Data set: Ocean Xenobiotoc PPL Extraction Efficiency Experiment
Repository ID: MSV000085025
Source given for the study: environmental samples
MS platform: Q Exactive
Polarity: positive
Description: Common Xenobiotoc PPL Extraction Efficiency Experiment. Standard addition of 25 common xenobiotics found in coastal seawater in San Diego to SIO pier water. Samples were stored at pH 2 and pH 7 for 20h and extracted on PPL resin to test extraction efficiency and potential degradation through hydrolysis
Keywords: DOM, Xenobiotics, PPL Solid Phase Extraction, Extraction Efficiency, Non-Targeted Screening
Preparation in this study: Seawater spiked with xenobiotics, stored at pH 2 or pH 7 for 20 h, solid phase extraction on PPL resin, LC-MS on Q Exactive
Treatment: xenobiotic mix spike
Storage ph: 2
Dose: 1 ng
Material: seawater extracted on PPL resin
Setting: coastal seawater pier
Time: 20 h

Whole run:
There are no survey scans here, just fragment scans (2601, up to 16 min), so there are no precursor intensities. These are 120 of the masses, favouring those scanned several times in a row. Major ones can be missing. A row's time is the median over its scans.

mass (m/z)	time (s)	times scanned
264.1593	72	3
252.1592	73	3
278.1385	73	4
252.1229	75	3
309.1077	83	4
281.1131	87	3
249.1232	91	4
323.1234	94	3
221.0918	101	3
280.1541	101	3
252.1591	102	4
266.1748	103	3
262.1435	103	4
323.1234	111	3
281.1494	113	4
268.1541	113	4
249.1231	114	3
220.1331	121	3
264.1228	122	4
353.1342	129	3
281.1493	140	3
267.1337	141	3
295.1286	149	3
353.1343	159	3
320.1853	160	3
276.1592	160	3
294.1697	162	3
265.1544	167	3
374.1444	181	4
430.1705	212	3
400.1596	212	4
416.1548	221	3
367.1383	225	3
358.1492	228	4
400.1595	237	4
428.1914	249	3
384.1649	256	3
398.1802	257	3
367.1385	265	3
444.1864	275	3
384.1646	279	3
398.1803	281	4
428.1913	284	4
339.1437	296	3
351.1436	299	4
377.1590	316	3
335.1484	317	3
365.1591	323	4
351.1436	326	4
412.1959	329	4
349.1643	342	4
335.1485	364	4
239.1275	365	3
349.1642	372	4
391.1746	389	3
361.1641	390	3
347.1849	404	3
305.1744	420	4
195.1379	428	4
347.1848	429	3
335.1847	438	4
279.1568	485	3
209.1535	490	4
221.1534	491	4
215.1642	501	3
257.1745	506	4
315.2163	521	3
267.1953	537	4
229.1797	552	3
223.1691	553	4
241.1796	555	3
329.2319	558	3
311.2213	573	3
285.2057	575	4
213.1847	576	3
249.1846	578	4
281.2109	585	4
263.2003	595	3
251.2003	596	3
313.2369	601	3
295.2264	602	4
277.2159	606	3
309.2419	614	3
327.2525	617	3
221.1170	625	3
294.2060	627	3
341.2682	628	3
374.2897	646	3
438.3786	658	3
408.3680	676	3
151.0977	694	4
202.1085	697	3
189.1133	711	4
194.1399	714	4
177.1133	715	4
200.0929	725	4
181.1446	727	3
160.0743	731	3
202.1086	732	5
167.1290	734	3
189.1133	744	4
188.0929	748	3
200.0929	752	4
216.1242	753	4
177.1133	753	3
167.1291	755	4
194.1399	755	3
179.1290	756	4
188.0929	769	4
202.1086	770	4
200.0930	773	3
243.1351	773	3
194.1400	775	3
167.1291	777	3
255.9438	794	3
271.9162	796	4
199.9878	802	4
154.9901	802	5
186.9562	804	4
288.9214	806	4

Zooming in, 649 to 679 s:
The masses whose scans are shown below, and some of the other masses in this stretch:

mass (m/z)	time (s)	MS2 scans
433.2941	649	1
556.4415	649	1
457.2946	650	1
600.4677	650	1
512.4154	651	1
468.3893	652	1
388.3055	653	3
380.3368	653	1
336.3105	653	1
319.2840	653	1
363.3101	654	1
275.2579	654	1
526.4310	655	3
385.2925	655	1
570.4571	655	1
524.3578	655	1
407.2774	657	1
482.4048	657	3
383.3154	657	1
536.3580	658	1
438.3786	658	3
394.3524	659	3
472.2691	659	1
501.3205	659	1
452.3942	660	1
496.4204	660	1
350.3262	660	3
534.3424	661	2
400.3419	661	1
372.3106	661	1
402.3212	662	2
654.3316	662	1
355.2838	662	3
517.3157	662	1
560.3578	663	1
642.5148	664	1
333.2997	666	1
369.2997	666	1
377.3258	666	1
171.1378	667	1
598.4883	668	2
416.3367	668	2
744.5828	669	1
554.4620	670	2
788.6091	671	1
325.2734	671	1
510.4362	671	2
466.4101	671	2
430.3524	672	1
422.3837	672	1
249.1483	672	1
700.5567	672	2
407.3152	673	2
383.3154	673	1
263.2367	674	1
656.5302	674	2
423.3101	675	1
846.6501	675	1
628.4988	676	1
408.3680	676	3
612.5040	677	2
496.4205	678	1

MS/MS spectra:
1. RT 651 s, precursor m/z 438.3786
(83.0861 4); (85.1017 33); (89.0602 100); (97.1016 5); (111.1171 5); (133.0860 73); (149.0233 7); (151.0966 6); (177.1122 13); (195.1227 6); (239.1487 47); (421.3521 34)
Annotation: C23H52NO6+; most likely C23H48O6 as [M+NH4]+. No structure assigned. Confidence 0.98. Likely class: Organooxygen compounds.
Peaks:
m/z 83.0861 C6H11+
m/z 85.1017 C6H13+
m/z 97.1016 C7H13+
m/z 111.1171 C8H15+
m/z 151.0966 C6H15O4+
m/z 195.1227 C8H19O5+
m/z 239.1487 C10H23O6+
m/z 421.3521 C23H49O6+ loss of NH3

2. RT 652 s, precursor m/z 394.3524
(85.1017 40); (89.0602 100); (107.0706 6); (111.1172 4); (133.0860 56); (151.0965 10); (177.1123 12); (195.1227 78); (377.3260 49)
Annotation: C21H48NO5+; most likely C21H44O5 as [M+NH4]+. No structure assigned. Confidence 0.94. Likely class: Organooxygen compounds.
Peaks:
m/z 85.1017 C6H13+
m/z 107.0706 C4H11O3+
m/z 111.1172 C8H15+
m/z 151.0965 C6H15O4+
m/z 195.1227 C8H19O5+
m/z 377.3260 C21H45O5+ loss of NH3
Candidates for C21H44O5 [M+NH4]+, with the chance of each:
2-[2-[2-(2-tridecoxyethoxy)ethoxy]ethoxy]ethanol, CCCCCCCCCCCCCOCCOCCOCCOCCO (0.13)
2-[2-[2-(2-tridecan-7-yloxyethoxy)ethoxy]ethoxy]ethanol, CCCCCCC(CCCCCC)OCCOCCOCCOCCO (0.06)
CCCCCCCCCCCC(C)OCCOCCOCCOCCO (in silico) (0.04)
other (0.77)

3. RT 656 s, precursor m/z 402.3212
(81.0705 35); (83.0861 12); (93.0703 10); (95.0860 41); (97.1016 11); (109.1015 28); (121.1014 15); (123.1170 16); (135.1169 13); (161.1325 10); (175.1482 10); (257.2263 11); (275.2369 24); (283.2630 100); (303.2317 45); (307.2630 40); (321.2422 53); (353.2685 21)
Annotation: C22H44NO5+; most likely C22H40O5 as [M+NH4]+. No structure assigned. Confidence 0.96.
Peaks:
m/z 81.0705 C6H9+
m/z 83.0861 C6H11+
m/z 93.0703 C7H9+
m/z 95.0860 C7H11+
m/z 97.1016 C7H13+
m/z 109.1015 C8H13+
m/z 123.1170 C9H15+
m/z 135.1169 C10H15+
m/z 161.1325 C12H17+
m/z 175.1482 C13H19+
m/z 257.2263 C19H29+
m/z 275.2369 C19H31O+
m/z 283.2630 C18H35O2+
m/z 303.2317 C20H31O2+
m/z 307.2630 C20H35O2+
m/z 321.2422 C20H33O3+
m/z 353.2685 C21H37O4+

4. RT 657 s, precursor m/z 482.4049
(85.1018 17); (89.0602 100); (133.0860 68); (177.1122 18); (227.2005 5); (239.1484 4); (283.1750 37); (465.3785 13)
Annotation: C25H56NO7+; most likely C25H52O7 as [M+NH4]+. No structure assigned. Confidence 0.90. Likely class: Organooxygen compounds.
Peaks:
m/z 85.1018 C6H13+
m/z 227.2005 C14H27O2+
m/z 283.1750 C12H27O7+
m/z 465.3785 C25H53O7+ loss of NH3
Candidates for C25H52O7 [M+NH4]+, with the chance of each:
CCCCCCCCCCCCCOCCOCCOCCOCCOCCOCCO (0.28)
CCCCCCCCCCCC(C)OCCOCCOCCOCCOCCOCCO (in silico) (0.06)
other (0.66)

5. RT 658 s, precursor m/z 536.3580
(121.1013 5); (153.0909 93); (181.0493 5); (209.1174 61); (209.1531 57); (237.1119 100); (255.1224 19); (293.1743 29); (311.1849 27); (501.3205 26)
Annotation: C30H50NO7+; most likely C30H46O7 as [M+NH4]+. No structure assigned. Confidence 0.87.
Peaks:
m/z 153.0909 C9H13O2+
m/z 181.0493 C9H9O4+
m/z 209.1174 C12H17O3+
m/z 209.1531 C13H21O2+
m/z 237.1119 C13H17O4+
m/z 255.1224 C13H19O5+

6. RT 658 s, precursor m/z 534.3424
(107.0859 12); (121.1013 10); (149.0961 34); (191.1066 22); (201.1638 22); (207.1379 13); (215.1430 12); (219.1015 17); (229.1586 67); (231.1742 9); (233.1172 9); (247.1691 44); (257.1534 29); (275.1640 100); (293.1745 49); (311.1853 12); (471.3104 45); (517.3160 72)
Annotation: C30H48NO7+; most likely C30H44O7 as [M+NH4]+. No structure assigned. Confidence 0.99.
Peaks:
m/z 107.0859 C8H11+
m/z 149.0961 C10H13O+
m/z 191.1066 C12H15O2+
m/z 201.1638 C15H21+
m/z 207.1379 C13H19O2+
m/z 215.1430 C15H19O+
m/z 219.1015 C13H15O3+
m/z 229.1586 C16H21O+
m/z 231.1742 C16H23O+
m/z 233.1172 C14H17O3+
m/z 247.1691 C16H23O2+
m/z 257.1534 C17H21O2+
m/z 275.1640 C17H23O3+
m/z 293.1745 C17H25O4+
m/z 311.1853 C17H27O5+
m/z 471.3104 C29H43O5+ loss of CH5NO2
m/z 517.3160 C30H45O7+ loss of NH3

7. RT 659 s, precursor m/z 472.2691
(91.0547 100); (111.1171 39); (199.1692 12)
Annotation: The ion is C27H38NO6+. Confidence 1.00. Likely class: Benzene and substituted derivatives.
Peaks:
m/z 91.0547 C7H7+
m/z 111.1171 C8H15+
m/z 199.1692 C12H23O2+

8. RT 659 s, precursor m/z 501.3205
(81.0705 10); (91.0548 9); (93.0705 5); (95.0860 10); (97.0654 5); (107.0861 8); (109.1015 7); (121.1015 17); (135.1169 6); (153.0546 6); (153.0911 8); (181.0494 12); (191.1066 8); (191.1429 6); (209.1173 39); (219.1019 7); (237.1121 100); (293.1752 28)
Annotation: Appears at about the same time as scan 5, and the two masses fit one molecule, C30H46O7, as [M+NH4]+ there and [M+H-H2O]+ here. So this ion is probably C30H45O6+.
Peaks:
m/z 81.0705 C6H9+
m/z 91.0548 C7H7+
m/z 93.0705 C7H9+
m/z 95.0860 C7H11+
m/z 97.0654 C6H9O+
m/z 107.0861 C8H11+
m/z 109.1015 C8H13+
m/z 135.1169 C10H15+
m/z 153.0546 C8H9O3+
m/z 153.0911 C9H13O2+
m/z 181.0494 C9H9O4+
m/z 191.1066 C12H15O2+
m/z 191.1429 C13H19O+
m/z 209.1173 C12H17O3+
m/z 219.1019 C13H15O3+
m/z 237.1121 C13H17O4+
m/z 293.1752 C17H25O4+

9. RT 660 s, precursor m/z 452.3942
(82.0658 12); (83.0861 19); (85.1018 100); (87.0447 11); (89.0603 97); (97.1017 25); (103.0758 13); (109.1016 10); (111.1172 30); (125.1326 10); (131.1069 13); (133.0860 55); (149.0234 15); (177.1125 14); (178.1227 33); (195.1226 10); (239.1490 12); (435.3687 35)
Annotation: The ion is C24H54NO6+. Confidence 0.99. Likely class: Organooxygen compounds.
Peaks:
m/z 83.0861 C6H11+
m/z 85.1018 C6H13+
m/z 87.0447 C4H7O2+
m/z 97.1017 C7H13+
m/z 103.0758 C5H11O2+
m/z 109.1016 C8H13+
m/z 111.1172 C8H15+
m/z 125.1326 C9H17+
m/z 131.1069 C7H15O2+
m/z 178.1227 C11H16NO+
m/z 195.1226 C8H19O5+
m/z 239.1490 C10H23O6+
m/z 435.3687 C24H51O6+ loss of NH3

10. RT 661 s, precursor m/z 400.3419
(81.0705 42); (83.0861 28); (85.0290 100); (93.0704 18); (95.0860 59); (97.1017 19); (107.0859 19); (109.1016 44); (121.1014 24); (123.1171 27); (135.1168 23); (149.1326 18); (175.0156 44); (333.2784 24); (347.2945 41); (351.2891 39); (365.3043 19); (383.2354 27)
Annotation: C23H46NO4+; most likely C23H42O4 as [M+NH4]+. No structure assigned. Confidence 0.92.
Peaks:
m/z 81.0705 C6H9+
m/z 83.0861 C6H11+
m/z 85.0290 C4H5O2+
m/z 93.0704 C7H9+
m/z 95.0860 C7H11+
m/z 97.1017 C7H13+
m/z 107.0859 C8H11+
m/z 109.1016 C8H13+
m/z 123.1171 C9H15+
m/z 135.1168 C10H15+
m/z 149.1326 C11H17+
m/z 347.2945 C23H39O2+ loss of 2 H2O + NH3

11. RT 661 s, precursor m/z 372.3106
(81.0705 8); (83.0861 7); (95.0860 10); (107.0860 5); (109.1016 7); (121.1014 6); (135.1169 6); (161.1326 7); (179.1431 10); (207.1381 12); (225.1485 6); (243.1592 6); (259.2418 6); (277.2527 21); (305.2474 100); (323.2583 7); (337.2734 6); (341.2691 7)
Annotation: The ion is C21H42NO4+. Confidence 1.00.
Peaks:
m/z 81.0705 C6H9+
m/z 83.0861 C6H11+
m/z 95.0860 C7H11+
m/z 107.0860 C8H11+
m/z 109.1016 C8H13+
m/z 135.1169 C10H15+
m/z 161.1326 C12H17+
m/z 179.1431 C12H19O+
m/z 243.1592 C13H23O4+
m/z 259.2418 C19H31+
m/z 277.2527 C19H33O+
m/z 305.2474 C20H33O2+
m/z 323.2583 C20H35O3+
m/z 341.2691 C20H37O4+ loss of CH5N

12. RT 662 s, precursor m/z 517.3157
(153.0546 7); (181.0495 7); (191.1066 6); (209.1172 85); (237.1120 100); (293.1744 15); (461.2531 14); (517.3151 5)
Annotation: Comes out with scan 6, and the two masses fit one molecule, C30H44O7, as [M+NH4]+ there and [M+H]+ here. The ion is then C30H45O7+.
Peaks:
m/z 153.0546 C8H9O3+
m/z 181.0495 C9H9O4+
m/z 191.1066 C12H15O2+
m/z 209.1172 C12H17O3+
m/z 237.1120 C13H17O4+
m/z 461.2531 C26H37O7+ loss of C4H8
m/z 517.3151 precursor

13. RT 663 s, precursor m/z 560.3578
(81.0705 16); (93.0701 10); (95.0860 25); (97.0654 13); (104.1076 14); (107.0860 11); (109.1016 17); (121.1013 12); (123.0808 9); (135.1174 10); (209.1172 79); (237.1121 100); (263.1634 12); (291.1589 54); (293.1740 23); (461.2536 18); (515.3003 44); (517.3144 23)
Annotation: Best ion formula, uncertain: C32H50NO7+. Confidence 0.60.
Peaks:
m/z 81.0705 C6H9+
m/z 93.0701 C7H9+
m/z 95.0860 C7H11+
m/z 97.0654 C6H9O+
m/z 104.1076 C5H14NO+
m/z 107.0860 C8H11+
m/z 109.1016 C8H13+
m/z 123.0808 C8H11O+
m/z 135.1174 C10H15+
m/z 209.1172 C12H17O3+
m/z 237.1121 C13H17O4+
m/z 291.1589 C17H23O4+
m/z 461.2536 C26H37O7+ loss of C6H13N
m/z 515.3003 C30H43O7+ loss of C2H7N

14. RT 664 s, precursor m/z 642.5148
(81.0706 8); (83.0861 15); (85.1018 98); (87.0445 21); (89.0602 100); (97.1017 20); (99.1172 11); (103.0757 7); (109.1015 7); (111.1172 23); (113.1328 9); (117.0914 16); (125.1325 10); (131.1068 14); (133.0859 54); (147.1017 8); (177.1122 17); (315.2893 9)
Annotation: Best ion formula, uncertain: C33H72NO10+. The call may need more than this one scan. Confidence 0.73.
Peaks:
m/z 81.0706 C6H9+
m/z 83.0861 C6H11+
m/z 85.1018 C6H13+
m/z 87.0445 C4H7O2+
m/z 89.0602 C4H9O2+
m/z 97.1017 C7H13+
m/z 99.1172 C7H15+
m/z 103.0757 C5H11O2+
m/z 109.1015 C8H13+
m/z 111.1172 C8H15+
m/z 113.1328 C8H17+
m/z 117.0914 C6H13O2+
m/z 125.1325 C9H17+
m/z 131.1068 C7H15O2+
m/z 147.1017 C7H15O3+
m/z 177.1122 C8H17O4+
m/z 315.2893 C19H39O3+
Candidates for C33H68O10 [M+NH4]+, with the chance of each:
CCCCCCCCCCCCCCCOCCOCCOCCOCCOCCOCCOCCOCCOCCO (0.29)
other (0.71)

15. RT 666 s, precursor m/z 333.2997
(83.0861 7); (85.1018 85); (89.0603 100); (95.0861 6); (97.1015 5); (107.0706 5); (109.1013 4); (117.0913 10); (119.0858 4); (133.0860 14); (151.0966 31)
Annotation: The ion is C19H41O4+. Confidence 0.99. Likely class: Organooxygen compounds.
Peaks:
m/z 83.0861 C6H11+
m/z 85.1018 C6H13+
m/z 95.0861 C7H11+
m/z 97.1015 C7H13+
m/z 107.0706 C4H11O3+
m/z 109.1013 C8H13+
m/z 117.0913 C6H13O2+
m/z 119.0858 C9H11+
m/z 151.0966 C6H15O4+

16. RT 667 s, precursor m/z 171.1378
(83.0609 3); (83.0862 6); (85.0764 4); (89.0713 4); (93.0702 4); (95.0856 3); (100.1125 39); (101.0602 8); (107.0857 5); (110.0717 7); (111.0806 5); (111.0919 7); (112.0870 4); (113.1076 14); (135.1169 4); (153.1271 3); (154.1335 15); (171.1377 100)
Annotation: C10H19O2+; most likely C10H18O2 as [M+H]+. No structure assigned.

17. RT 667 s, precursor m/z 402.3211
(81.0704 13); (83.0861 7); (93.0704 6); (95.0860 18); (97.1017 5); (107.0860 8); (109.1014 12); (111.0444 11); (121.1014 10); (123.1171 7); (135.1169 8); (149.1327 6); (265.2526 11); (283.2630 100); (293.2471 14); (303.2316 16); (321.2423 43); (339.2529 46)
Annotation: C22H44NO5+; most likely C22H40O5 as [M+NH4]+. No structure assigned. Confidence 0.94.
Peaks:
m/z 81.0704 C6H9+
m/z 83.0861 C6H11+
m/z 93.0704 C7H9+
m/z 95.0860 C7H11+
m/z 97.1017 C7H13+
m/z 107.0860 C8H11+
m/z 109.1014 C8H13+
m/z 111.0444 C6H7O2+
m/z 123.1171 C9H15+
m/z 135.1169 C10H15+
m/z 149.1327 C11H17+
m/z 265.2526 C18H33O+
m/z 283.2630 C18H35O2+
m/z 303.2316 C20H31O2+
m/z 321.2423 C20H33O3+
m/z 339.2529 C20H35O4+

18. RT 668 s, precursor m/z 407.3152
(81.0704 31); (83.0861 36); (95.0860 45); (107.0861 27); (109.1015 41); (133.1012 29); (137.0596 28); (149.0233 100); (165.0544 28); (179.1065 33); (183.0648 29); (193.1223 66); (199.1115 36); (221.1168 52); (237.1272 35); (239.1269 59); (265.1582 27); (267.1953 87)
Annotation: The ion is C25H43O4+. Confidence 0.91.
Peaks:
m/z 81.0704 C6H9+
m/z 83.0861 C6H11+
m/z 95.0860 C7H11+
m/z 107.0861 C8H11+
m/z 109.1015 C8H13+
m/z 137.0596 C8H9O2+
m/z 149.0233 C8H5O3+
m/z 165.0544 C9H9O3+
m/z 179.1065 C11H15O2+
m/z 183.0648 C9H11O4+
m/z 193.1223 C12H17O2+
m/z 199.1115 C14H15O+
m/z 221.1168 C13H17O3+
m/z 267.1953 C16H27O3+

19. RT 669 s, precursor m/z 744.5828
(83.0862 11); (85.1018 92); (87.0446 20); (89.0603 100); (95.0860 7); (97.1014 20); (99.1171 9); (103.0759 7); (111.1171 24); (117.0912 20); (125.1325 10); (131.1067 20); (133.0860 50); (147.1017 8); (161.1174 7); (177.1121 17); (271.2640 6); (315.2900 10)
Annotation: [M+NH4]+ of C38H78O12; a weak lead is CCCCCCCCCCCCCCCCOCCOCCOCCOCCOCCOCCOCCOCCOCCOCCOCCO or something close to it. Confidence 0.52. Likely class: Organooxygen compounds.
Peaks:
m/z 83.0862 C6H11+
m/z 85.1018 C6H13+
m/z 87.0446 C4H7O2+
m/z 89.0603 C4H9O2+
m/z 95.0860 C7H11+
m/z 97.1014 C7H13+
m/z 99.1171 C7H15+
m/z 103.0759 C5H11O2+
m/z 111.1171 C8H15+
m/z 117.0912 C6H13O2+
m/z 125.1325 C9H17+
m/z 131.1067 C7H15O2+
m/z 147.1017 C7H15O3+
m/z 161.1174 C8H17O3+
m/z 177.1121 C8H17O4+
m/z 271.2640 C17H35O2+
m/z 315.2900 C19H39O3+

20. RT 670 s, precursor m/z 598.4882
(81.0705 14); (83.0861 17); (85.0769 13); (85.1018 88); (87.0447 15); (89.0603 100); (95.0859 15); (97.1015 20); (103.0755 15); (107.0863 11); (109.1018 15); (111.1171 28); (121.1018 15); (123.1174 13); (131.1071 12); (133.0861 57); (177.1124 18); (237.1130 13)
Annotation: C31H68NO9+; most likely C31H64O9 as [M+NH4]+. No structure assigned. Confidence 0.94. Likely class: Organooxygen compounds.
Peaks:
m/z 81.0705 C6H9+
m/z 83.0861 C6H11+
m/z 85.1018 C6H13+
m/z 87.0447 C4H7O2+
m/z 95.0859 C7H11+
m/z 97.1015 C7H13+
m/z 103.0755 C5H11O2+
m/z 107.0863 C8H11+
m/z 109.1018 C8H13+
m/z 111.1171 C8H15+
m/z 123.1174 C9H15+
m/z 131.1071 C7H15O2+
m/z 237.1130 C13H17O4+
Candidates for C31H64O9 [M+NH4]+, with the chance of each:
CCCCCCCCCCCCCCCOCCOCCOCCOCCOCCOCCOCCOCCO (0.35)
other (0.65)

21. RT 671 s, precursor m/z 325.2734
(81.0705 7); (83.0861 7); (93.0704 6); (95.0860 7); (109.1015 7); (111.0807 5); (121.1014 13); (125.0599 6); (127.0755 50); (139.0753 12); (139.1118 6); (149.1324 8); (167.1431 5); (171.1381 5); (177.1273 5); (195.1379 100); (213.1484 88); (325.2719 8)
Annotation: The ion is C20H37O3+. Confidence 0.97.
Peaks:
m/z 81.0705 C6H9+
m/z 83.0861 C6H11+
m/z 93.0704 C7H9+
m/z 95.0860 C7H11+
m/z 109.1015 C8H13+
m/z 111.0807 C7H11O+
m/z 125.0599 C7H9O2+
m/z 127.0755 C7H11O2+
m/z 139.0753 C8H11O2+
m/z 139.1118 C9H15O+
m/z 149.1324 C11H17+
m/z 167.1431 C11H19O+
m/z 171.1381 C10H19O2+
m/z 177.1273 C12H17O+
m/z 195.1379 C12H19O2+
m/z 213.1484 C12H21O3+
m/z 325.2719 precursor

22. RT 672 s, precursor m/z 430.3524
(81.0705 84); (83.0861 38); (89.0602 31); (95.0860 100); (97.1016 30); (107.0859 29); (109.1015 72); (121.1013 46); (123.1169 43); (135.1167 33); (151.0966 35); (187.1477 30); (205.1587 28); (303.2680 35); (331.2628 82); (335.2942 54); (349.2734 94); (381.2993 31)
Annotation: C24H48NO5+; most likely C24H44O5 as [M+NH4]+. No structure assigned. Confidence 0.97.
Peaks:
m/z 81.0705 C6H9+
m/z 83.0861 C6H11+
m/z 95.0860 C7H11+
m/z 97.1016 C7H13+
m/z 107.0859 C8H11+
m/z 109.1015 C8H13+
m/z 123.1169 C9H15+
m/z 135.1167 C10H15+
m/z 151.0966 C6H15O4+
m/z 187.1477 C14H19+
m/z 205.1587 C14H21O+

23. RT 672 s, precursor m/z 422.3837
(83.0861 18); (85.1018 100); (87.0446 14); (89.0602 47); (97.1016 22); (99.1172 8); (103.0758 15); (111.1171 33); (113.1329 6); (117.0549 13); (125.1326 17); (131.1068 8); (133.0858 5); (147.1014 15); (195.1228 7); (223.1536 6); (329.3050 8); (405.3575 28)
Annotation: C23H52NO5+; most likely C23H48O5 as [M+NH4]+. No structure assigned. Confidence 0.95. Likely class: Organooxygen compounds.
Peaks:
m/z 83.0861 C6H11+
m/z 85.1018 C6H13+
m/z 87.0446 C4H7O2+
m/z 97.1016 C7H13+
m/z 99.1172 C7H15+
m/z 103.0758 C5H11O2+
m/z 111.1171 C8H15+
m/z 113.1329 C8H17+
m/z 117.0549 C5H9O3+
m/z 125.1326 C9H17+
m/z 131.1068 C7H15O2+
m/z 147.1014 C7H15O3+
m/z 195.1228 C8H19O5+
m/z 223.1536 C10H23O5+
m/z 329.3050 C20H41O3+
m/z 405.3575 C23H49O5+ loss of NH3
Candidates for C23H48O5 [M+NH4]+, with the chance of each:
CCCCCCCCCCCCCOCC(C)OCC(C)OCCOCCO (0.19)
other (0.81)

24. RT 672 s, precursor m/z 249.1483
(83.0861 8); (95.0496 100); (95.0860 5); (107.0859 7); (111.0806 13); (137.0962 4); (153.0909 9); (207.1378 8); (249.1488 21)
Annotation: The ion is C15H21O3+. Confidence 1.00.
Peaks:
m/z 83.0861 C6H11+
m/z 95.0496 C6H7O+
m/z 95.0860 C7H11+
m/z 107.0859 C8H11+
m/z 111.0806 C7H11O+
m/z 137.0962 C9H13O+
m/z 153.0909 C9H13O2+ loss of C6H8O
m/z 207.1378 C13H19O2+ loss of C2H2O
m/z 249.1488 precursor

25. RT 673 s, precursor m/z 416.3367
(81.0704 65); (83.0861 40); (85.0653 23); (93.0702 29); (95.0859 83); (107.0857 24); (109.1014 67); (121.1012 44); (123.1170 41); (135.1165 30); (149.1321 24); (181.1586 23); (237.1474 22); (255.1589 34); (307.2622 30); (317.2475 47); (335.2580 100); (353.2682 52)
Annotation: C23H46NO5+; most likely C23H42O5 as [M+NH4]+. No structure assigned. Confidence 0.94.
Peaks:
m/z 81.0704 C6H9+
m/z 83.0861 C6H11+
m/z 85.0653 C5H9O+
m/z 93.0702 C7H9+
m/z 95.0859 C7H11+
m/z 107.0857 C8H11+
m/z 109.1014 C8H13+
m/z 123.1170 C9H15+
m/z 135.1165 C10H15+
m/z 149.1321 C11H17+
m/z 181.1586 C12H21O+
m/z 317.2475 C21H33O2+
m/z 335.2580 C21H35O3+

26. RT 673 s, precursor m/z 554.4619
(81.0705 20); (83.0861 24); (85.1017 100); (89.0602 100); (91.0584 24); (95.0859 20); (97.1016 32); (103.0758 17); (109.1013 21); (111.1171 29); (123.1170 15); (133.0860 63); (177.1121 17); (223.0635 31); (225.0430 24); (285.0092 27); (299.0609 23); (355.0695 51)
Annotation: C29H64NO8+; most likely C29H60O8 as [M+NH4]+. No structure assigned. Confidence 0.91. Likely class: Organooxygen compounds. This scan alone may not settle the call.
Peaks:
m/z 81.0705 C6H9+
m/z 83.0861 C6H11+
m/z 85.1017 C6H13+
m/z 95.0859 C7H11+
m/z 97.1016 C7H13+
m/z 103.0758 C5H11O2+
m/z 109.1013 C8H13+
m/z 111.1171 C8H15+
m/z 123.1170 C9H15+
Candidates for C29H60O8 [M+NH4]+, with the chance of each:
CCCCCCCCOCC(C)OCC(C)OCC(C)OCC(C)OCC(C)OCC(C)OCC(C)O (in silico) (0.11)
other (0.89)

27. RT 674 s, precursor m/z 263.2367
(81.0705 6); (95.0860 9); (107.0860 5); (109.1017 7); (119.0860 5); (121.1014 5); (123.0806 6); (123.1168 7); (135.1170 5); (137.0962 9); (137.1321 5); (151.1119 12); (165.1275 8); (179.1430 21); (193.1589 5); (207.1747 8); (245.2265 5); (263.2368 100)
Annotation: The ion is C18H31O+. Confidence 1.00.
Peaks:
m/z 81.0705 C6H9+
m/z 95.0860 C7H11+
m/z 107.0860 C8H11+
m/z 109.1017 C8H13+
m/z 119.0860 C9H11+
m/z 123.0806 C8H11O+
m/z 123.1168 C9H15+
m/z 135.1170 C10H15+
m/z 137.0962 C9H13O+
m/z 137.1321 C10H17+
m/z 151.1119 C10H15O+
m/z 165.1275 C11H17O+ loss of C7H14
m/z 179.1430 C12H19O+ loss of C6H12
m/z 193.1589 C13H21O+ loss of C5H10
m/z 207.1747 C14H23O+ loss of C4H8
m/z 245.2265 C18H29+ loss of H2O
m/z 263.2368 precursor

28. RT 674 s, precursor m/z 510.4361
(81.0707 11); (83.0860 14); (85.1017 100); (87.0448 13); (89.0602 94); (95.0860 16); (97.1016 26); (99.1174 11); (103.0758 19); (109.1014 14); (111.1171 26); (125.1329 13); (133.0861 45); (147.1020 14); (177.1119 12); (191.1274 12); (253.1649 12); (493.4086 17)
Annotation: C27H60NO7+; most likely C27H56O7 as [M+NH4]+. No structure assigned. Confidence 0.97. Likely class: Organooxygen compounds.
Peaks:
m/z 81.0707 C6H9+
m/z 83.0860 C6H11+
m/z 85.1017 C6H13+
m/z 87.0448 C4H7O2+
m/z 95.0860 C7H11+
m/z 97.1016 C7H13+
m/z 99.1174 C7H15+
m/z 103.0758 C5H11O2+
m/z 109.1014 C8H13+
m/z 111.1171 C8H15+
m/z 125.1329 C9H17+
m/z 147.1020 C7H15O3+
m/z 191.1274 C9H19O4+
m/z 253.1649 C11H25O6+

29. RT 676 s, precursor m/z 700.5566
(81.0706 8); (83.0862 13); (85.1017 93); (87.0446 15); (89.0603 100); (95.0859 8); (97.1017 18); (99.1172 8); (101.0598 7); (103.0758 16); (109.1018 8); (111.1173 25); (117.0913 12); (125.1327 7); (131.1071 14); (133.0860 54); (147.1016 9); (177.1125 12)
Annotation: Best ion formula, uncertain: C36H78NO11+. The call may need more than this one scan. Confidence 0.67.
Peaks:
m/z 81.0706 C6H9+
m/z 83.0862 C6H11+
m/z 85.1017 C6H13+
m/z 87.0446 C4H7O2+
m/z 89.0603 C4H9O2+
m/z 95.0859 C7H11+
m/z 97.1017 C7H13+
m/z 99.1172 C7H15+
m/z 101.0598 C5H9O2+
m/z 103.0758 C5H11O2+
m/z 109.1018 C8H13+
m/z 111.1173 C8H15+
m/z 117.0913 C6H13O2+
m/z 125.1327 C9H17+
m/z 131.1071 C7H15O2+
m/z 147.1016 C7H15O3+
m/z 177.1125 C8H17O4+
Candidates for C36H74O11 [M+NH4]+, with the chance of each:
CCCCCCCCCCCCCCCCOCCOCCOCCOCCOCCOCCOCCOCCOCCOCCO (0.32)
other (0.68)

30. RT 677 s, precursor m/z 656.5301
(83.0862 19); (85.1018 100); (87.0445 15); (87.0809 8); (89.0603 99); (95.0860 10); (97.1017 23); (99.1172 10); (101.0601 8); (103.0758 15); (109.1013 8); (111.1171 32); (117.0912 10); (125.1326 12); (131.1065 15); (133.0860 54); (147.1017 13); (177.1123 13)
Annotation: C34H74NO10+; most likely C34H70O10 as [M+NH4]+. No structure assigned. Confidence 0.78.
Peaks:
m/z 83.0862 C6H11+
m/z 85.1018 C6H13+
m/z 87.0445 C4H7O2+
m/z 87.0809 C5H11O+
m/z 95.0860 C7H11+
m/z 97.1017 C7H13+
m/z 99.1172 C7H15+
m/z 101.0601 C5H9O2+
m/z 103.0758 C5H11O2+
m/z 109.1013 C8H13+
m/z 111.1171 C8H15+
m/z 117.0912 C6H13O2+
m/z 125.1326 C9H17+
m/z 131.1065 C7H15O2+
m/z 147.1017 C7H15O3+

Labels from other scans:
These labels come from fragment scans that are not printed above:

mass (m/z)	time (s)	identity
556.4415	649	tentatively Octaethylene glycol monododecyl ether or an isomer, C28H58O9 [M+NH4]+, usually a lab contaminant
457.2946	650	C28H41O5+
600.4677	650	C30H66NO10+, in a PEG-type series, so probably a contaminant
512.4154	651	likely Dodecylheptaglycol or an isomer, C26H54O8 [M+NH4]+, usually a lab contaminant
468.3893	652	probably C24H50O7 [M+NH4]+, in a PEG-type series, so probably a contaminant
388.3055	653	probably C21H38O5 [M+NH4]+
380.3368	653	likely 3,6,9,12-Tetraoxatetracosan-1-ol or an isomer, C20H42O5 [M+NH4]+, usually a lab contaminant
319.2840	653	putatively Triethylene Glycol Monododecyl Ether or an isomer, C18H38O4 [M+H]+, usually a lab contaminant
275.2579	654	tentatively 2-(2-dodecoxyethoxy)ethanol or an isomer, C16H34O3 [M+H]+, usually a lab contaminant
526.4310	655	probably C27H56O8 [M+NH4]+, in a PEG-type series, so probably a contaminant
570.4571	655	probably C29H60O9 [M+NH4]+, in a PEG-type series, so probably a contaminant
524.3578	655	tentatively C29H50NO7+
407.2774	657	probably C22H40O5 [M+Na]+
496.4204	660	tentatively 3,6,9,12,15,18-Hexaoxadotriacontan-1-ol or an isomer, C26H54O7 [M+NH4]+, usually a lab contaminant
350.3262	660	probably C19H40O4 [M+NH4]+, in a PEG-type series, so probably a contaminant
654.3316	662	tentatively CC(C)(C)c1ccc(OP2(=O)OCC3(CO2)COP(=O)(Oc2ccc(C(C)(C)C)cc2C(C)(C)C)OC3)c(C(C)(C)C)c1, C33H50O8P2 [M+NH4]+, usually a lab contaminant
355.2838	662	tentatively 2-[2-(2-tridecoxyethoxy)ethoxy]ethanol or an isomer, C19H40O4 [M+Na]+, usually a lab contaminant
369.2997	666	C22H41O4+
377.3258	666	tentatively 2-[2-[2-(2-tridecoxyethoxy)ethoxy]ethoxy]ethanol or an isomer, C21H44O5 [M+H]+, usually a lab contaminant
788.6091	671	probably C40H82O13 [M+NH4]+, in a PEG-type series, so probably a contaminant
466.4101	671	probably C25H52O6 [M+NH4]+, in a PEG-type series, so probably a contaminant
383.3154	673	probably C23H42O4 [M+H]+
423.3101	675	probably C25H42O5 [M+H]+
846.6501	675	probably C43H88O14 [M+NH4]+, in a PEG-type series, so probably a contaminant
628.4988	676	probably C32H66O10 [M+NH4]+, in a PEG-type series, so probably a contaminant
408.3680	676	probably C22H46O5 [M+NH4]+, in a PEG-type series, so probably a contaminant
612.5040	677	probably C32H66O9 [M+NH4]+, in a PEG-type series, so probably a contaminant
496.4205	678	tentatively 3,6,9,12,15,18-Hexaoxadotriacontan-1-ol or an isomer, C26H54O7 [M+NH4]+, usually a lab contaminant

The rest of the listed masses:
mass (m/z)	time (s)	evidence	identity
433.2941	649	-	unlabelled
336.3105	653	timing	probably [M+NH4]+ of the molecule that gives 319.2840 (putatively Triethylene Glycol Monododecyl Ether or an isomer), usually a lab contaminant
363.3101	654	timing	probably [M+H]+ of the molecule that gives 380.3368 (likely 3,6,9,12-Tetraoxatetracosan-1-ol or an isomer), usually a lab contaminant
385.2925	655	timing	probably [M+Na]+ of the molecule that gives 380.3368 (likely 3,6,9,12-Tetraoxatetracosan-1-ol or an isomer), usually a lab contaminant
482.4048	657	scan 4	probably C25H52O7 [M+NH4]+, in a PEG-type series, so probably a contaminant
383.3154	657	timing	probably [M+H]+ of the molecule that gives 400.3419 (C23H42O4)
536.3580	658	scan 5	probably C30H46O7 [M+NH4]+
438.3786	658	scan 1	probably C23H48O6 [M+NH4]+, in a PEG-type series, so probably a contaminant
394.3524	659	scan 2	probably C21H44O5 [M+NH4]+, in a PEG-type series, so probably a contaminant
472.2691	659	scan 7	C27H38NO6+
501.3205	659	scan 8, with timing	probably [M+H-H2O]+ of the molecule that gives 536.3580 (C30H46O7)
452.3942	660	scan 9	C24H54NO6+, in a PEG-type series, so probably a contaminant
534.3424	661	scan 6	probably C30H44O7 [M+NH4]+
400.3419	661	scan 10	probably C23H42O4 [M+NH4]+
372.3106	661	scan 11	C21H42NO4+
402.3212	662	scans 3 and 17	probably C22H40O5 [M+NH4]+
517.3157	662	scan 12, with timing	probably [M+H]+ of the molecule that gives 534.3424 (C30H44O7)
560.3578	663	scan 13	tentatively C32H50NO7+
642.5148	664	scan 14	tentatively C33H72NO10+, in a PEG-type series, so probably a contaminant
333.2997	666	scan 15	C19H41O4+
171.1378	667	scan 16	probably C10H18O2 [M+H]+
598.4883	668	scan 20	probably C31H64O9 [M+NH4]+, in a PEG-type series, so probably a contaminant
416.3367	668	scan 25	probably C23H42O5 [M+NH4]+
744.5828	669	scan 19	tentatively CCCCCCCCCCCCCCCCOCCOCCOCCOCCOCCOCCOCCOCCOCCOCCOCCO or an isomer, C38H78O12 [M+NH4]+, usually a lab contaminant
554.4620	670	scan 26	probably C29H60O8 [M+NH4]+, in a PEG-type series, so probably a contaminant
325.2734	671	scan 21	C20H37O3+
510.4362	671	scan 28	probably C27H56O7 [M+NH4]+, in a PEG-type series, so probably a contaminant
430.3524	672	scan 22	probably C24H44O5 [M+NH4]+
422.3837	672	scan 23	probably C23H48O5 [M+NH4]+, in a PEG-type series, so probably a contaminant
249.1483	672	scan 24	C15H21O3+
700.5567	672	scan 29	tentatively C36H78NO11+, in a PEG-type series, so probably a contaminant
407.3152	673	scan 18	C25H43O4+
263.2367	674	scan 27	C18H31O+
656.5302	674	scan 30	probably C34H70O10 [M+NH4]+, in a PEG-type series, so probably a contaminant

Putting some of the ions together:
- At 653 s, 3 masses probably come from one molecule, likely 3,6,9,12-Tetraoxatetracosan-1-ol or an isomer (C20H42O5), usually a lab contaminant: 380.3368 [M+NH4]+, 363.3101 [M+H]+ and 385.2925 [M+Na]+.
- At 653 s, 2 masses probably come from one molecule, putatively Triethylene Glycol Monododecyl Ether or an isomer (C18H38O4), usually a lab contaminant: 319.2840 [M+H]+ and 336.3105 [M+NH4]+.
- At 658 s, 2 masses probably come from one molecule, C30H46O7: 536.3580 [M+NH4]+ and 501.3205 [M+H-H2O]+.
- At 661 s, 2 masses probably come from one molecule, C30H44O7: 534.3424 [M+NH4]+ and 517.3157 [M+H]+.
- At 661 s, 2 masses probably come from one molecule, C23H42O4: 400.3419 [M+NH4]+ and 383.3154 [M+H]+.